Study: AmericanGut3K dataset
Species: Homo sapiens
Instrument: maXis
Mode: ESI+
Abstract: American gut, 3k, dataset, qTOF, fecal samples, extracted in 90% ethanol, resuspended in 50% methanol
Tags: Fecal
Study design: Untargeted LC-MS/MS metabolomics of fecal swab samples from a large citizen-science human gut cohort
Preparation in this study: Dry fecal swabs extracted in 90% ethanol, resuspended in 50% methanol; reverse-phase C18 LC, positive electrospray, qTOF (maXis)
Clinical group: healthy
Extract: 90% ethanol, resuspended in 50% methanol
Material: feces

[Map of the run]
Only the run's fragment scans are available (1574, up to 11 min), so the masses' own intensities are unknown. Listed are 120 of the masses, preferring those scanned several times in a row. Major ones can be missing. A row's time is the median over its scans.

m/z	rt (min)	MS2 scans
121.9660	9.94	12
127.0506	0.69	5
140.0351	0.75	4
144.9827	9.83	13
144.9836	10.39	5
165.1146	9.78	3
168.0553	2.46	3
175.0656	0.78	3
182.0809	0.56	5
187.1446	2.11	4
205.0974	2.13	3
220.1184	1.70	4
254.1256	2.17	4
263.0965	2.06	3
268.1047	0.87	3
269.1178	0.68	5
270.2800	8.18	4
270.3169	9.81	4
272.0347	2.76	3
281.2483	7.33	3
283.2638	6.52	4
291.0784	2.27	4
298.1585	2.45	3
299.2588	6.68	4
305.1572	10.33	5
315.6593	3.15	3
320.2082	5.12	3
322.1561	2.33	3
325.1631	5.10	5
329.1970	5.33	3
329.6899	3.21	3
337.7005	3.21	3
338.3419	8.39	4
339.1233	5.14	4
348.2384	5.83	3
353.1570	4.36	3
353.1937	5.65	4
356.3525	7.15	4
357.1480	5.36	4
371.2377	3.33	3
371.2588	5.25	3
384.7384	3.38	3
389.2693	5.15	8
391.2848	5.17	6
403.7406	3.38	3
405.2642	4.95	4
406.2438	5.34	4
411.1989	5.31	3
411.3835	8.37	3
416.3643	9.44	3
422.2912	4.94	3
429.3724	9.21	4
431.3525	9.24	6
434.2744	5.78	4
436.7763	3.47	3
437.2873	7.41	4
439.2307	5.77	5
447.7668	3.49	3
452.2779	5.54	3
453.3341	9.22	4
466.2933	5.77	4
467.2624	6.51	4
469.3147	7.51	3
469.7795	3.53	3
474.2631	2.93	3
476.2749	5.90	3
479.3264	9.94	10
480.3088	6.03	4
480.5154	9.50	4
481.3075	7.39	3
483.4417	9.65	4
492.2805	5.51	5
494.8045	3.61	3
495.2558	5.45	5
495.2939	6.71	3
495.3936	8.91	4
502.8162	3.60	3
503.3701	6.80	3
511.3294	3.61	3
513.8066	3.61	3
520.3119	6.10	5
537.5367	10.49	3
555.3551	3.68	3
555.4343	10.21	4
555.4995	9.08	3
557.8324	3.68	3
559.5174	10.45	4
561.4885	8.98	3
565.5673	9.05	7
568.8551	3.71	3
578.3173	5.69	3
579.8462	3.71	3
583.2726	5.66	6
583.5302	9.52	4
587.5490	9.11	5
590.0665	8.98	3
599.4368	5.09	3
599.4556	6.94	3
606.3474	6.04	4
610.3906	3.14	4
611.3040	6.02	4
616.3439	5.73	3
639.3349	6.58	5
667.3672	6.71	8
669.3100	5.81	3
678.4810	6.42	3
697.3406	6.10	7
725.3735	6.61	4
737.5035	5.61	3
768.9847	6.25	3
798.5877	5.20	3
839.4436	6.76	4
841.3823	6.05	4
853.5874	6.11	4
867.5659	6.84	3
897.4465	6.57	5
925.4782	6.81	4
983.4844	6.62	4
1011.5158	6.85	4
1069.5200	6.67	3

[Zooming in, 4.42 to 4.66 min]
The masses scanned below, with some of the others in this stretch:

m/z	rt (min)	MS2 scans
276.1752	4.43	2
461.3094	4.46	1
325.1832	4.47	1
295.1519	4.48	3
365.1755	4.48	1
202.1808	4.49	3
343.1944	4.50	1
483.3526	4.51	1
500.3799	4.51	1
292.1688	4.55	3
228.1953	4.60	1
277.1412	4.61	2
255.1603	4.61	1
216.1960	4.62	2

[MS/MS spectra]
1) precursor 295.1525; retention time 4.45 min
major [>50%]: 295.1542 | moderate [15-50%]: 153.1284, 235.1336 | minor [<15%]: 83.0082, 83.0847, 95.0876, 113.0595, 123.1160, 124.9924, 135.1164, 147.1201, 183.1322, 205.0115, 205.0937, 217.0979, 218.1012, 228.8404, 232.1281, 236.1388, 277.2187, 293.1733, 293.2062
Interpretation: Low-mass fragments fit 135.1164 C10H15+, 123.1160 C9H15+, 83.0847 C6H11+. Formula: undetermined. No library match.

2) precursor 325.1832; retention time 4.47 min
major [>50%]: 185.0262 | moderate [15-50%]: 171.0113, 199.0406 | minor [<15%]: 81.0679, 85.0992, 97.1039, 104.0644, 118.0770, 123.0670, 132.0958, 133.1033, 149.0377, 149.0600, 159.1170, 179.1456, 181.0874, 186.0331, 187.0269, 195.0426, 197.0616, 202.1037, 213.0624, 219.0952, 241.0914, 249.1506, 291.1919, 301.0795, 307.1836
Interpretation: Tentative composition C18H29O3S+.
Peak assignments: 249.1506: C12H25O3S+ (C6H4 lost); 197.0616: C10H13O2S+ (C8H16O lost); 185.0262: C8H9O3S+ (C10H20 lost); 171.0113: C7H7O3S+ (C11H22 lost); 159.1170: C12H15+ (C6H14O3S lost); 149.0600: C9H9O2+ (C9H20OS lost); 118.0770: C9H10+•

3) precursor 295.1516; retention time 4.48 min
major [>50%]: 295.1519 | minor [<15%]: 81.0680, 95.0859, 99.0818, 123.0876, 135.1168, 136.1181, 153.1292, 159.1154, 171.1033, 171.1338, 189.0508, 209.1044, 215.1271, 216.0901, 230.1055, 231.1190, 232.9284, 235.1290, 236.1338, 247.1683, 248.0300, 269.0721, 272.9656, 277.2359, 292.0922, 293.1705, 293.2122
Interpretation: Tentative composition C14H24NaO5+.

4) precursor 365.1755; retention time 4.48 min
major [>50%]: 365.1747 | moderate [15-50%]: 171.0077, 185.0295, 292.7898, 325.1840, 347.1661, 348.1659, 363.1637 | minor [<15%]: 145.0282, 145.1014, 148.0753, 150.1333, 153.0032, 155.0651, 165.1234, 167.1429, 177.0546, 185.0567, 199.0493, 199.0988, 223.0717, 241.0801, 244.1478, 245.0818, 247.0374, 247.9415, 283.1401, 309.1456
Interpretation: Tentative composition C18H30NaO4S+. This ion alone may not settle the call.

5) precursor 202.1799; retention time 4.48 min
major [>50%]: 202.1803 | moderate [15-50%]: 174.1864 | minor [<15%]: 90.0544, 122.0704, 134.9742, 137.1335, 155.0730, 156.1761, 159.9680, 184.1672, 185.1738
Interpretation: The ion is C11H24NO2+. A better scan would help confirm this.

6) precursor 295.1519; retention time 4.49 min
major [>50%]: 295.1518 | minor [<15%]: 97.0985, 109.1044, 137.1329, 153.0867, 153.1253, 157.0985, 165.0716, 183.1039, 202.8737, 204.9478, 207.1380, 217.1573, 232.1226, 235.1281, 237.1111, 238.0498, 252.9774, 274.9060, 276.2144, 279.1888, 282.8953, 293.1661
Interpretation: Tentative composition C14H24NaO5+. A better scan would help confirm this.

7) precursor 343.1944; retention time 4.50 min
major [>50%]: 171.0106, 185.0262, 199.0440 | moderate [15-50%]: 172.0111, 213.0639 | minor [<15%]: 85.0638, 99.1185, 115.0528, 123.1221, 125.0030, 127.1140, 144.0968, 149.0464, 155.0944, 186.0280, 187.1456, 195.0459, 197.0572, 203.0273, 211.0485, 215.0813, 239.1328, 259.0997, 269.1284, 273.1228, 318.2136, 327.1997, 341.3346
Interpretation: Likely formula C18H30O4S ([M+H]+, ion C18H31O4S+).
Peak assignments: 259.0997: C12H19O4S+ (C6H12 lost); 185.0262: C8H9O3S+ (C10H22O lost); 171.0106: C7H7O3S+ (C11H24O lost); 85.0638: C5H9O+

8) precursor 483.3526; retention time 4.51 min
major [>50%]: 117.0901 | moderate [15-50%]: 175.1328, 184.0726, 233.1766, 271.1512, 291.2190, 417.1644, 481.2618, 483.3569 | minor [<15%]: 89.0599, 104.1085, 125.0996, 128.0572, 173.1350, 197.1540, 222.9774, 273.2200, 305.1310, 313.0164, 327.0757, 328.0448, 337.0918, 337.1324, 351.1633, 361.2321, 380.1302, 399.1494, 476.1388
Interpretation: [M+H]+ of C24H50O9; best candidate, uncertain: PPG (8), CC(O)COC(C)COC(C)COC(C)COC(C)COC(C)COC(C)COC(C)CO.

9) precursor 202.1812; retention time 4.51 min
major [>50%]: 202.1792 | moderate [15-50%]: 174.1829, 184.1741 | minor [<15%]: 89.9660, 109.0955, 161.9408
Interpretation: The ion is C11H24NO2+. A better scan would help confirm this.

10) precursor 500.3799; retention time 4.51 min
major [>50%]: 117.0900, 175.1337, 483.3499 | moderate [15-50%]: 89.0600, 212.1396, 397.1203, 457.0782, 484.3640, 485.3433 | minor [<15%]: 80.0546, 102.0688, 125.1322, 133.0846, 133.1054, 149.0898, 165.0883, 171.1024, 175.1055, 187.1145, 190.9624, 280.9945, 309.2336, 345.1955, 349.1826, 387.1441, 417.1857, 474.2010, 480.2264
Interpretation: Appears at about the same time as scan 8, and the two masses fit one molecule, C24H50O9, as [M+H]+ there and [M+NH4]+ here. [M+NH4]+ of C24H50O9; best candidate, uncertain: PPG (8), CC(O)COC(C)COC(C)COC(C)COC(C)COC(C)COC(C)COC(C)CO.

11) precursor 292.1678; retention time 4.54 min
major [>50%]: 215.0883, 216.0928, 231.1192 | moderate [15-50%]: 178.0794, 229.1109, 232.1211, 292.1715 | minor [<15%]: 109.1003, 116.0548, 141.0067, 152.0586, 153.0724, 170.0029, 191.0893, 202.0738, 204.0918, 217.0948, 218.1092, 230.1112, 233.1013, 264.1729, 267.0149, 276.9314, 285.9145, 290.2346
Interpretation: Mass differences fit CO to 264.1729. Low-mass fragments fit 109.1003 C8H13+. Formula: undetermined. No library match.

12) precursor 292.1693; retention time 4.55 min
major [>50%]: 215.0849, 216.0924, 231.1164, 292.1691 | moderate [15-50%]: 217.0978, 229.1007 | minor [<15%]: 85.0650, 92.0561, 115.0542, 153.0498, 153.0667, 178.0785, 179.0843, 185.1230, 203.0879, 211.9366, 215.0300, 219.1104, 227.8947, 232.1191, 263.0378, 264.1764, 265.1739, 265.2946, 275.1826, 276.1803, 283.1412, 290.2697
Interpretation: The ion is C20H22NO+.
Peak assignments: 292.1691: C20H22NO+ precursor; 231.1164: C18H15+ (C2H7NO lost); 229.1007: C18H13+; 216.0924: C17H12+•; 215.0849: C17H11+; 179.0843: C14H11+ (C6H11NO lost); 115.0542: C9H7+ (C11H15NO lost); 85.0650: C5H9O+

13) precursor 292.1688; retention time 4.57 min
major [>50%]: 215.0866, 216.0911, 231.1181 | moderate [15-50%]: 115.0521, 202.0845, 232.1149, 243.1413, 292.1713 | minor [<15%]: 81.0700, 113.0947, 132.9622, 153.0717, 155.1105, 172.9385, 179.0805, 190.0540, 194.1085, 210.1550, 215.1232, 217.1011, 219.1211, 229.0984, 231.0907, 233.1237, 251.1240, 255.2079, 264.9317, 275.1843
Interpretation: The ion is C20H22NO+. A better scan would help confirm this. Some main peaks are unassigned, so the spectrum may be mixed.

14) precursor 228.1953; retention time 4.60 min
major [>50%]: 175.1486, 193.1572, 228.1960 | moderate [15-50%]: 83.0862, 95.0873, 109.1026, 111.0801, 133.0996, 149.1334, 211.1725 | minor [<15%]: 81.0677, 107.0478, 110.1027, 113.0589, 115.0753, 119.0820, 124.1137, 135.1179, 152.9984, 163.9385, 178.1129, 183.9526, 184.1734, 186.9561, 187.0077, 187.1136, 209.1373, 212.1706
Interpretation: The ion is C13H26NO2+.

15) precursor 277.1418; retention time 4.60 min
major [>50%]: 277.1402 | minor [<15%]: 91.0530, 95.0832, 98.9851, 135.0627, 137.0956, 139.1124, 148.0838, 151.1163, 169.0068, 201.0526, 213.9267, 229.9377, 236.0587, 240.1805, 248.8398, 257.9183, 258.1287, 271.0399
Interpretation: Tentative composition C14H22NaO4+. This ion alone may not settle the call.

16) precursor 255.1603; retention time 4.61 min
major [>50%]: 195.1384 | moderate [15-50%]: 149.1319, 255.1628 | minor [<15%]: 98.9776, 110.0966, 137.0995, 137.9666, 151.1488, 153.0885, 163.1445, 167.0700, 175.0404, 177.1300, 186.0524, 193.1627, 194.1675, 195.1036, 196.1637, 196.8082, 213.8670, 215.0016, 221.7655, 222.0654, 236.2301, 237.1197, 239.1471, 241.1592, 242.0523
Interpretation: Likely formula C14H22O4 ([M+H]+, ion C14H23O4+). A better scan would help confirm this.
Peak assignments: 195.1384: C12H19O2+ (C2H4O2 lost); 167.0700: C9H11O3+ (C5H12O lost); 151.1488: C11H19+ (C3H4O4 lost); 149.1319: C11H17+ (C3H6O4 lost)

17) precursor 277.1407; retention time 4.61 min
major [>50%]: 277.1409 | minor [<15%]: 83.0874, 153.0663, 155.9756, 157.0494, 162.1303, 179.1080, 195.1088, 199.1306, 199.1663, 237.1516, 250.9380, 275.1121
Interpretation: Elutes with scan 16, and the two masses fit one molecule, C14H22O4, as [M+H]+ there and [M+Na]+ here. That would make the ion C14H22NaO4+.

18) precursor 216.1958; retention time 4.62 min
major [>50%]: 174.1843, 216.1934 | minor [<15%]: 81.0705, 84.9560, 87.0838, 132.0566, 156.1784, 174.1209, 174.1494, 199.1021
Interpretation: Mass differences fit C2H2O to 174.1843, C3H6 to 174.1494. Low-mass fragments fit 174.1843 C10H24NO+, 174.1494 C9H20NO2+. Formula candidates: C12H26NO2+ 0.41. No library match.

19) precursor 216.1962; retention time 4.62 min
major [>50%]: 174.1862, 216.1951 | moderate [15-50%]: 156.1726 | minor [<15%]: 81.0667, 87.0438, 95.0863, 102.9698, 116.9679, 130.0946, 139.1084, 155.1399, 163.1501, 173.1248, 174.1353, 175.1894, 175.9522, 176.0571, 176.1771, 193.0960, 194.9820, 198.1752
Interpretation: Tentative composition C12H26NO2+.

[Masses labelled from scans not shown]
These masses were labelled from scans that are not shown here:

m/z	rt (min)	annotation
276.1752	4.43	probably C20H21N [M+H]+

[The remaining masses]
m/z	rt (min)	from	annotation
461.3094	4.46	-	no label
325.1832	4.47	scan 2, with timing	probably [M+H-H2O]+ of the molecule that gives 343.1944 (C18H30O4S)
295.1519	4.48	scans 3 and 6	tentatively C14H24NaO5+
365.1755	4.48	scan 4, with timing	probably [M+Na]+ of the molecule that gives 343.1944 (C18H30O4S)
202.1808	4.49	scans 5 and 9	probably C11H24NO2+
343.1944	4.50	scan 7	probably C18H30O4S [M+H]+
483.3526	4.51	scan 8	tentatively PPG (8), C24H50O9 [M+H]+, usually a lab contaminant
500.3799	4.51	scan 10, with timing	probably [M+NH4]+ of the molecule that gives 483.3526 (tentatively PPG (8)), usually a lab contaminant
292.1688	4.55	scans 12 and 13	C20H22NO+
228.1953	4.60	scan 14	probably C13H26NO2+
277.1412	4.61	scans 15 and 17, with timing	probably [M+Na]+ of the molecule that gives 255.1603 (C14H22O4)
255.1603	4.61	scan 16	probably C14H22O4 [M+H]+
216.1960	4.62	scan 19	tentatively C12H26NO2+

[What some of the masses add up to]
- At 4.50 min, 3 masses probably come from one molecule, C18H30O4S: 343.1944 [M+H]+, 365.1755 [M+Na]+ and 325.1832 [M+H-H2O]+.
- At 4.51 min, 2 masses probably come from one molecule, tentatively PPG (8) (C24H50O9), usually a lab contaminant: 483.3526 [M+H]+ and 500.3799 [M+NH4]+.
- At 4.61 min, 2 masses probably come from one molecule, C14H22O4: 255.1603 [M+H]+ and 277.1412 [M+Na]+.